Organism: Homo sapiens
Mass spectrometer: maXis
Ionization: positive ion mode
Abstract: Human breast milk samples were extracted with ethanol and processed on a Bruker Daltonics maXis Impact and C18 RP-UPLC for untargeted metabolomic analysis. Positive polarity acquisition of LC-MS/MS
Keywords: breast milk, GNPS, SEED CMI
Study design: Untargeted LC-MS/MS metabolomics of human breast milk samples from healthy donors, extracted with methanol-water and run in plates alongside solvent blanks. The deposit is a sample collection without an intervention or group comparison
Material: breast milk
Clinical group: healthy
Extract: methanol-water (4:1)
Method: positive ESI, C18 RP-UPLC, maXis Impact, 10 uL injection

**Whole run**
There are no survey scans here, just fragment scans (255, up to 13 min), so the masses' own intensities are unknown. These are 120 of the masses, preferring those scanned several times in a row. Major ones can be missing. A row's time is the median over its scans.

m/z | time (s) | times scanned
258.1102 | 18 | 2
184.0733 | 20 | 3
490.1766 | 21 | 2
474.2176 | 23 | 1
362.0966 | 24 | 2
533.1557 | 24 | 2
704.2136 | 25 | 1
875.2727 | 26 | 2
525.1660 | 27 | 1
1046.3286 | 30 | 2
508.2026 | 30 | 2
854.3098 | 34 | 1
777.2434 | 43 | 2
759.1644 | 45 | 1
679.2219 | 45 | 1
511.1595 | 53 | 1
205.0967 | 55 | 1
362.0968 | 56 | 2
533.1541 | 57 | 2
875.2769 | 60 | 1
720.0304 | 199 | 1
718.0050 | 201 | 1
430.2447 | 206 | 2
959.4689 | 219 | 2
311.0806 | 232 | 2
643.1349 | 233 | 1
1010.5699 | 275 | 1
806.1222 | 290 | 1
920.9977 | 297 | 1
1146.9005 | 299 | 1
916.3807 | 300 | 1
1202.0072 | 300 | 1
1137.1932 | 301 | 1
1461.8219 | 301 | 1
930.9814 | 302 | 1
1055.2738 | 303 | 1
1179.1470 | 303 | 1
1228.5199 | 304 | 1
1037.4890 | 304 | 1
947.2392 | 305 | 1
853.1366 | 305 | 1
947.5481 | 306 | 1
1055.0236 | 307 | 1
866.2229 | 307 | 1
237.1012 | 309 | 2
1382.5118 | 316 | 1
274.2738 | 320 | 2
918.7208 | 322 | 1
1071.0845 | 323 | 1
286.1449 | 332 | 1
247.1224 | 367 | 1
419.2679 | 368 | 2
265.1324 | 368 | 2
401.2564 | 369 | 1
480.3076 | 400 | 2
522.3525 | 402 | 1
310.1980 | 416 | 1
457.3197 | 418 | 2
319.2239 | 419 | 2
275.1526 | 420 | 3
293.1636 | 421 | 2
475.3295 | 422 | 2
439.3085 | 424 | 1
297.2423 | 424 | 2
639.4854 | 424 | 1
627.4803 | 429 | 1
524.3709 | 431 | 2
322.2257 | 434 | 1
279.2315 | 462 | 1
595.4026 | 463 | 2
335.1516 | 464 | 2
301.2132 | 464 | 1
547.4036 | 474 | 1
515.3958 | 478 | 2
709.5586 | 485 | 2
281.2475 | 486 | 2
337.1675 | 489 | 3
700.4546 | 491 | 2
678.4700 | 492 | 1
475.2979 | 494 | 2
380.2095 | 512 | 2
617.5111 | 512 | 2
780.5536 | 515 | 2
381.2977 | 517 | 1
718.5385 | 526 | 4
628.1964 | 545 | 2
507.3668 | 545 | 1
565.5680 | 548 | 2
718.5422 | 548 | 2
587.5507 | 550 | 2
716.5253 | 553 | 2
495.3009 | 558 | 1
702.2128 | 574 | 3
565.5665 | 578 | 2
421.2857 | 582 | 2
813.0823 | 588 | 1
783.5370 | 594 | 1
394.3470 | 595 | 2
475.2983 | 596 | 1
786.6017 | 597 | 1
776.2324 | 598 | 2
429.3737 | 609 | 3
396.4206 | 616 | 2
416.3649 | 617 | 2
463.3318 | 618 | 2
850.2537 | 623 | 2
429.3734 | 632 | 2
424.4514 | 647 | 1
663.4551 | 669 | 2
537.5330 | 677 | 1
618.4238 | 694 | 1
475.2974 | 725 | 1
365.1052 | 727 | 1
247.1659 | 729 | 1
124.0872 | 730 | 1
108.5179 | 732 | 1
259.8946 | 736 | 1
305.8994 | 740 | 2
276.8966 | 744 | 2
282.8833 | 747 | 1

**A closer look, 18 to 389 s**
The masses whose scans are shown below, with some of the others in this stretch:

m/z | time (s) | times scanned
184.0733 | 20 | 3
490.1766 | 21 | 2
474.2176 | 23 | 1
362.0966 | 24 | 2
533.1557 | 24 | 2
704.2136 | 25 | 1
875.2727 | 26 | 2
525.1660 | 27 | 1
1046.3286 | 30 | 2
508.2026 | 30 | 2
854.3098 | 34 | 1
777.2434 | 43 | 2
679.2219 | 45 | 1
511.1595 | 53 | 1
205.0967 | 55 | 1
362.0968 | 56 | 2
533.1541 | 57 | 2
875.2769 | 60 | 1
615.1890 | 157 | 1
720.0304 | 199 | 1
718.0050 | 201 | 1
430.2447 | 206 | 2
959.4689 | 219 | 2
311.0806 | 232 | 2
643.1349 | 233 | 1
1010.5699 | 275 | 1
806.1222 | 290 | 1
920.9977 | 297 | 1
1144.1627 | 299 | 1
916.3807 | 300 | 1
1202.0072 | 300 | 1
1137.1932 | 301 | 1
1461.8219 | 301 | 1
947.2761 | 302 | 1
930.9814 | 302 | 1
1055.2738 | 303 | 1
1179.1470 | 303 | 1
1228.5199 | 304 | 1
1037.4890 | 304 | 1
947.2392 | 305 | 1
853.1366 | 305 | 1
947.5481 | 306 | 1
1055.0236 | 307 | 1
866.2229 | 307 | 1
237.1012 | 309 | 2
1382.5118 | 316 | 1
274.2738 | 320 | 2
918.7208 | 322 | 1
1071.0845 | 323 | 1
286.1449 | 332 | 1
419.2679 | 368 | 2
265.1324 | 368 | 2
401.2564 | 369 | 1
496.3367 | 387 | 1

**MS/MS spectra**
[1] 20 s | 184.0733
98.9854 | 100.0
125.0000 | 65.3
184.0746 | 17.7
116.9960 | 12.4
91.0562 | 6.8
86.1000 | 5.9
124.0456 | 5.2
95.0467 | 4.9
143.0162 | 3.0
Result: Composition C5H15NO4P+; not identified further. A better scan would help confirm this.

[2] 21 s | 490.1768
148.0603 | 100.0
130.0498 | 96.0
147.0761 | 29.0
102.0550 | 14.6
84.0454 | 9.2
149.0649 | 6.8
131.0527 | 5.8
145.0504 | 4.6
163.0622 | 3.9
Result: Reads as magnesium adduct ion (MgC17H30N4O11+). Estimated probability 0.56.

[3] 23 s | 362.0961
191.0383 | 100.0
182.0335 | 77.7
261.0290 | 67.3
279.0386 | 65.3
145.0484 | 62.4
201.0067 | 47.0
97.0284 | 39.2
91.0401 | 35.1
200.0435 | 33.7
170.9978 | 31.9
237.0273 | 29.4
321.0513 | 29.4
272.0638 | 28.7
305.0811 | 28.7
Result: Losses from the precursor: C6H10O5 to 200.0435, C6H12O6 to 182.0335. Low-mass fragments fit 97.0284 C5H5O2+.

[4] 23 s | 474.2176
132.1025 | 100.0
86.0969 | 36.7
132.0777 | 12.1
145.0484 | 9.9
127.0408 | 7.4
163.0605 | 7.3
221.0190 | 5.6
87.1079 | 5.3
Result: Low-mass fragments fit 132.1025 C6H14NO2+, 86.0969 C5H12N+.

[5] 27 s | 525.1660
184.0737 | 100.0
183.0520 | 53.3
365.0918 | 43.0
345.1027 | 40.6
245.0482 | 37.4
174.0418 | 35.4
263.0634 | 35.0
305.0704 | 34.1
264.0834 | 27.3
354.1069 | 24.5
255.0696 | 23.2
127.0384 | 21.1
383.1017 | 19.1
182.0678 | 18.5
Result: Losses from the precursor: C6H12O6 to 345.1027.

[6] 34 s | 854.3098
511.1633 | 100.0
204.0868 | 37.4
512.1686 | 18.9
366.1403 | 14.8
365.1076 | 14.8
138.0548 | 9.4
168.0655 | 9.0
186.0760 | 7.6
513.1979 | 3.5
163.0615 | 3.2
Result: Likely Glycan LNFP I, CC(=O)NC1C(OC2C(O)C(CO)OC(OC3C(CO)OC(O)C(O)C3O)C2O)OC(CO)C(O)C1OC1OC(CO)C(O)C(O)C1OC1OC(C)C(O)C(O)C1O or a close isomer (C32H55NO25, [M+H]+). A better scan would help confirm this. Estimated probability 0.85.
Annotated peaks: 138.0548 C7H8NO2+; 168.0655 C8H10NO3+; 186.0760 C8H12NO4+; 204.0868 C8H14NO5+; 365.1076 C14H21O11+; 366.1403 C14H24NO10+; 511.1633 C20H31O15+
Candidates for C32H55NO25 [M+H]+, with the chance of each: 4% CC(=O)NC1C(OC2C(CO)OC(OC3C(CO)OC(O)C(O)C3O)C(O)C2O)OC(CO)C(OC2OC(CO)C(O)C(O)C2O)C1OC1OC(C)C(O)C(O)C1O; 4% Glycan LNFP III, CC(=O)NC1C(OC2C(O)C(CO)OC(OC3C(CO)OC(O)C(O)C3O)C2O)OC(CO)C(OC2OC(CO)C(O)C(O)C2O)C1OC1OC(C)C(O)C(O)C1O; 4% Glycan LNFP I, CC(=O)NC1C(OC2C(O)C(CO)OC(OC3C(CO)OC(O)C(O)C3O)C2O)OC(CO)C(O)C1OC1OC(CO)C(O)C(O)C1OC1OC(C)C(O)C(O)C1O; 4% Lacto-N-fucopentaose-2, CC(=O)NC1C(OC2C(O)C(CO)OC(OC(C(O)CO)C(O)C(O)C=O)C2O)OC(CO)C(OC2OC(C)C(O)C(O)C2O)C1OC1OC(CO)C(O)C(O)C1O; 3% CC(=O)NC1C(OC2C(O)C(CO)OC(OC3C(CO)OC(O)C(O)C3O)C2O)OC(CO)C(OC2OC(C)C(O)C(O)C2O)C1OC1OC(CO)C(O)C(O)C1O; 81% other

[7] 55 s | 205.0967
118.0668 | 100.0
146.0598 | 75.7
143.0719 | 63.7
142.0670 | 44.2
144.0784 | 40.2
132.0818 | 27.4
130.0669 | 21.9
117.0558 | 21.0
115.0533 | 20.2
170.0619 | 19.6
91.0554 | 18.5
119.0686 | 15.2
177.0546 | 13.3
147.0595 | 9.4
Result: Composition C11H13N2O2+; not identified further. A better scan would help confirm this.

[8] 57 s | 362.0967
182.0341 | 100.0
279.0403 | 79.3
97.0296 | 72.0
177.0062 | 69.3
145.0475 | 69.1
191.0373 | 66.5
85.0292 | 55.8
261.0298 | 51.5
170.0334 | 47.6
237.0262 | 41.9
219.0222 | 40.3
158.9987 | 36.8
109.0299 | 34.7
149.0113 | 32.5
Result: Losses from the precursor: C6H12O6 to 182.0341. Low-mass fragments fit 85.0292 C4H5O2+.

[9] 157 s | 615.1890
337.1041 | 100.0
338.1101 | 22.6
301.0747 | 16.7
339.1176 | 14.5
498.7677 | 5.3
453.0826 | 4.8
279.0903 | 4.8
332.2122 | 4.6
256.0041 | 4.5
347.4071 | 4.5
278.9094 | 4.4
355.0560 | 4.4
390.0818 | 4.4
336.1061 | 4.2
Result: No confident match or formula.

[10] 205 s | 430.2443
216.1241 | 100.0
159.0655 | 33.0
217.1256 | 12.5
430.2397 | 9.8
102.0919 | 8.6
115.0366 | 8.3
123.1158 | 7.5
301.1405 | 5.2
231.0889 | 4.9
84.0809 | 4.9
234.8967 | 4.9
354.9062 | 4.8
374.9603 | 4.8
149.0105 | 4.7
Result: Best ion formula, uncertain: C21H36NO8+. A better scan would help confirm this. Estimated probability 0.79.
Annotated peaks: 84.0809 C5H10N+; 102.0919 C5H12NO+; 159.0655 C7H11O4+; 216.1241 C10H18NO4+; 430.2397 precursor

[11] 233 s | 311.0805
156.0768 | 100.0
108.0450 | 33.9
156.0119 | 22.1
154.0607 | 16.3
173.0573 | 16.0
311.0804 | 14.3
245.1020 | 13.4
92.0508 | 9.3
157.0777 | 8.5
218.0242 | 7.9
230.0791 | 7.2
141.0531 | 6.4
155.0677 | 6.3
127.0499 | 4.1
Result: [M+H]+ of C12H14N4O4S, probably Sulfadimethoxine, COc1cc(NS(=O)(=O)c2ccc(N)cc2)nc(OC)n1. Estimated probability 0.78. Class: Benzene and substituted derivatives.
Annotated peaks: 108.0450 C6H6NO+; 127.0499 C5H7N2O2+; 154.0607 C6H8N3O2+ (piece *Nc1cc(OC)nc(OC)n1); 156.0119 C6H6NO2S+ (piece *S(=O)(=O)c1ccc(N)cc1); 156.0768 C6H10N3O2+ (piece *Nc1cc(OC)nc(OC)n1); 218.0242 C6H8N3O4S+ (piece *S(=O)(=O)Nc1cc(OC)nc(OC)n1); 245.1020 C12H13N4O2+ (H2O2S lost); 311.0804 precursor
Candidates for C12H14N4O4S [M+H]+, with the chance of each: 78% Sulfadimethoxine, COc1cc(NS(=O)(=O)c2ccc(N)cc2)nc(OC)n1; 9% sulphamoprine, COc1cc(OC)nc(NS(=O)(=O)c2ccc(N)cc2)n1; 5% Sulfadoxine, COc1ncnc(NS(=O)(=O)c2ccc(N)cc2)c1OC; 8% other

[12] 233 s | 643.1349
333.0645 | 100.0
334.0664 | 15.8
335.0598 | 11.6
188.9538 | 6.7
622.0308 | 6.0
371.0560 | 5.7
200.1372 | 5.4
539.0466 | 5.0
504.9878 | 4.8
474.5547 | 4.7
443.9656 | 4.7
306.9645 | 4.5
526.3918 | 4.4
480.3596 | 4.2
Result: Appears at about the same time as scan 11, and together they fit one molecule, C12H14N4O4S, as [M+H]+ there and [2M+Na]+ here. So this ion is probably C24H28N8NaO8S2+.
Annotated peaks: 200.1372 C7H19N3NaO2+

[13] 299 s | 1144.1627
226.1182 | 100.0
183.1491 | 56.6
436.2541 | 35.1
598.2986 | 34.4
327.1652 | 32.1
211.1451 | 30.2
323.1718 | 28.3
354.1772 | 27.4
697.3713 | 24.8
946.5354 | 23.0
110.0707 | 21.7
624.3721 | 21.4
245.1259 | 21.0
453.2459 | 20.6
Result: Low-mass fragments fit 110.0707 C5H8N3+.

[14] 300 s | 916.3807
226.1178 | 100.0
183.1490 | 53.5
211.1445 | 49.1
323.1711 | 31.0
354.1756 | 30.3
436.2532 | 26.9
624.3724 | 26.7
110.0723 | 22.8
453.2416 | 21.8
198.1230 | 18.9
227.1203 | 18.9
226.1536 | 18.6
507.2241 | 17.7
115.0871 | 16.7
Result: Low-mass fragments fit 115.0871 C5H11N2O+.

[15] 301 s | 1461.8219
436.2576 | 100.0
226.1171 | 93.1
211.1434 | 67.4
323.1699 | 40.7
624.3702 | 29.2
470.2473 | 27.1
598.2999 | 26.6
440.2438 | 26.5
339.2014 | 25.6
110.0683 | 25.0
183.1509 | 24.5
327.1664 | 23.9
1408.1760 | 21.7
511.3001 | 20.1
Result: Best ion formula, uncertain: C73H113N12O19+. Estimated probability 0.59.
Annotated peaks: 211.1434 C11H19N2O2+

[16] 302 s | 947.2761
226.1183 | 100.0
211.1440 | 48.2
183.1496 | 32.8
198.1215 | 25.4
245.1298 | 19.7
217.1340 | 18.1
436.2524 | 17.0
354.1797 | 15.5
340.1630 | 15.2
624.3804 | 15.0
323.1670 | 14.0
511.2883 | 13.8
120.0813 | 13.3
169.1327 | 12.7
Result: Low-mass fragments fit 120.0813 C8H10N+.

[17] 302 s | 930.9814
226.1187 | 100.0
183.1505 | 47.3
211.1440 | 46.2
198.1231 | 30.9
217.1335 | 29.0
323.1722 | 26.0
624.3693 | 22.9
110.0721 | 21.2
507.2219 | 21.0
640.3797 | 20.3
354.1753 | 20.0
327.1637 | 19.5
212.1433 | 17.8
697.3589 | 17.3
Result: Unknown.

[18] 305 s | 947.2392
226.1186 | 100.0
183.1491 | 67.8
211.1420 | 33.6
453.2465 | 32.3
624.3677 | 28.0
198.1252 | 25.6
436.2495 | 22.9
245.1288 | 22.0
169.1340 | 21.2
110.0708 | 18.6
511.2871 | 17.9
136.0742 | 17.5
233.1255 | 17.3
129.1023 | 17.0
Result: Low-mass fragments fit 169.1340 C9H17N2O+, 129.1023 C6H13N2O+, 110.0708 C5H8N3+.

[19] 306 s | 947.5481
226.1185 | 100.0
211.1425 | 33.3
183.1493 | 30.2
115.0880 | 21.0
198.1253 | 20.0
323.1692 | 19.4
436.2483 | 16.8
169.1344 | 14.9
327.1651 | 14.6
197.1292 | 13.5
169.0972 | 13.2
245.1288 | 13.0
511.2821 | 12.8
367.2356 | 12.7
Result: Low-mass fragments fit 169.0972 C8H13N2O2+.

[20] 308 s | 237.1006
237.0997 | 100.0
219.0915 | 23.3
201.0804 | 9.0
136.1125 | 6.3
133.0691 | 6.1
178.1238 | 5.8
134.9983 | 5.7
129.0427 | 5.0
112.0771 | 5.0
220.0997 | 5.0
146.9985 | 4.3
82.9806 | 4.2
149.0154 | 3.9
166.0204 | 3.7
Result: Ranked ion formulas (unconfirmed): C7H17N4O3S+, score 0.10. Losses from the precursor: 2 H2O to 201.0804.

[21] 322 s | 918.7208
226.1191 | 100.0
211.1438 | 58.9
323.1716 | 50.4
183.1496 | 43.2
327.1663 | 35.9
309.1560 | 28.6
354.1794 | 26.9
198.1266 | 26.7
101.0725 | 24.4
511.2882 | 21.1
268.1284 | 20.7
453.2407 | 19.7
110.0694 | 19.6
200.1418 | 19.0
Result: Unknown.

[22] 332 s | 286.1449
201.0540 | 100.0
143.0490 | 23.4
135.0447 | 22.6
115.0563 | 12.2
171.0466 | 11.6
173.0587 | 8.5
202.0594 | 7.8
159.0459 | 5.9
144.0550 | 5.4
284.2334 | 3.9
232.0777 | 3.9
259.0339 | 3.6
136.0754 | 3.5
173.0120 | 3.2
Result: Composition C17H20NO3+; not identified further. Estimated probability 0.98. Class: Benzodioxoles. A better scan would help confirm this.
Annotated peaks: 135.0447 C8H7O2+; 143.0490 C10H7O+; 201.0540 C12H9O3+ (C5H11N lost)

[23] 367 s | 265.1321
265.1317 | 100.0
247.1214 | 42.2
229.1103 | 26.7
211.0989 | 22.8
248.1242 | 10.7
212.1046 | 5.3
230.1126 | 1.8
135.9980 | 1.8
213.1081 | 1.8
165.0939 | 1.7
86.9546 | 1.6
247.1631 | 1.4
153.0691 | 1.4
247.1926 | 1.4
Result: Losses from the precursor: H2O to 247.1214, 2 H2O to 229.1103.

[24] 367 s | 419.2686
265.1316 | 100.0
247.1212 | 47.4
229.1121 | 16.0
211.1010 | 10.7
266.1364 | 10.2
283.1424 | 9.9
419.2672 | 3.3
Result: Ranked ion formulas (unconfirmed): C19H39N4O4S+, score 0.41.

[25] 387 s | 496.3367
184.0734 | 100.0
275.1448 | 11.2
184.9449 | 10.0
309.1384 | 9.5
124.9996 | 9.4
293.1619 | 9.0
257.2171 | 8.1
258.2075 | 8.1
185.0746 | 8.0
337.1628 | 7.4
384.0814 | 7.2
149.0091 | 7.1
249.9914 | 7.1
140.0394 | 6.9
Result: Composition C24H51NO7P+; not identified further. A better scan would help confirm this. Estimated probability 0.96.
Annotated peaks: 124.9996 C2H6O4P+; 184.0734 C5H15NO4P+; 258.2075 C14H28NO3+

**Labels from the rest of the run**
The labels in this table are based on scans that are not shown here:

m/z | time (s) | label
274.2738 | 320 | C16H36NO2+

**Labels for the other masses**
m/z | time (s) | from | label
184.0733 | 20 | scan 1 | probably C5H15NO4P+
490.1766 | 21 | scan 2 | probably a magnesium adduct ion
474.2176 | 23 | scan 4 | no label
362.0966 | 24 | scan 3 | no label
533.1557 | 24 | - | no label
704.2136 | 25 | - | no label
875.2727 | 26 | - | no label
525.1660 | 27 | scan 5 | no label
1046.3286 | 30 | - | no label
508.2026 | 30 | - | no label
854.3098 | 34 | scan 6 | likely Glycan LNFP I or an isomer, C32H55NO25 [M+H]+
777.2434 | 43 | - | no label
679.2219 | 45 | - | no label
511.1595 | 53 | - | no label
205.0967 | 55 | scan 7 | probably C11H13N2O2+
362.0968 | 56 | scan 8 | no label
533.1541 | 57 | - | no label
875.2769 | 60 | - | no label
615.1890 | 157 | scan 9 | no label
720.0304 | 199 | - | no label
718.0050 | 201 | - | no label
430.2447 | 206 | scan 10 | tentatively C21H36NO8+
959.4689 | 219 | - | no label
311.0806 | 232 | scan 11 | likely Sulfadimethoxine, C12H14N4O4S [M+H]+, often an added standard
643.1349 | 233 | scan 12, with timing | probably [2M+Na]+ of the molecule that gives 311.0806 (likely Sulfadimethoxine), often an added standard
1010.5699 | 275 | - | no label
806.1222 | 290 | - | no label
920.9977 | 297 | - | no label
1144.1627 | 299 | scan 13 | no label
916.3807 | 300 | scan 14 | no label
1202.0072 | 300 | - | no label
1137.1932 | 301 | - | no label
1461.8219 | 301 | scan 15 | tentatively C73H113N12O19+
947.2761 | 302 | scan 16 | no label
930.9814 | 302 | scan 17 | no label
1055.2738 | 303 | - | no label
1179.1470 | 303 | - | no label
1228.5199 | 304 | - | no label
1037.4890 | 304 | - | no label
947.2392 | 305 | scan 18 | no label
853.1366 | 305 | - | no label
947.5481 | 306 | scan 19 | no label
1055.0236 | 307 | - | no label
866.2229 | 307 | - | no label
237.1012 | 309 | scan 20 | no label
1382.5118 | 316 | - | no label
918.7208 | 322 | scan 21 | no label
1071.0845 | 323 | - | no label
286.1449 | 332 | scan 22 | probably C17H20NO3+
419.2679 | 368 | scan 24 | no label
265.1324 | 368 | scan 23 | no label
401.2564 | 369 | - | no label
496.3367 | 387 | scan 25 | probably C24H51NO7P+

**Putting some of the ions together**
- At 232 s, 2 masses probably come from one molecule, likely Sulfadimethoxine (C12H14N4O4S), often an added standard: 311.0806 [M+H]+ and 643.1349 [2M+Na]+.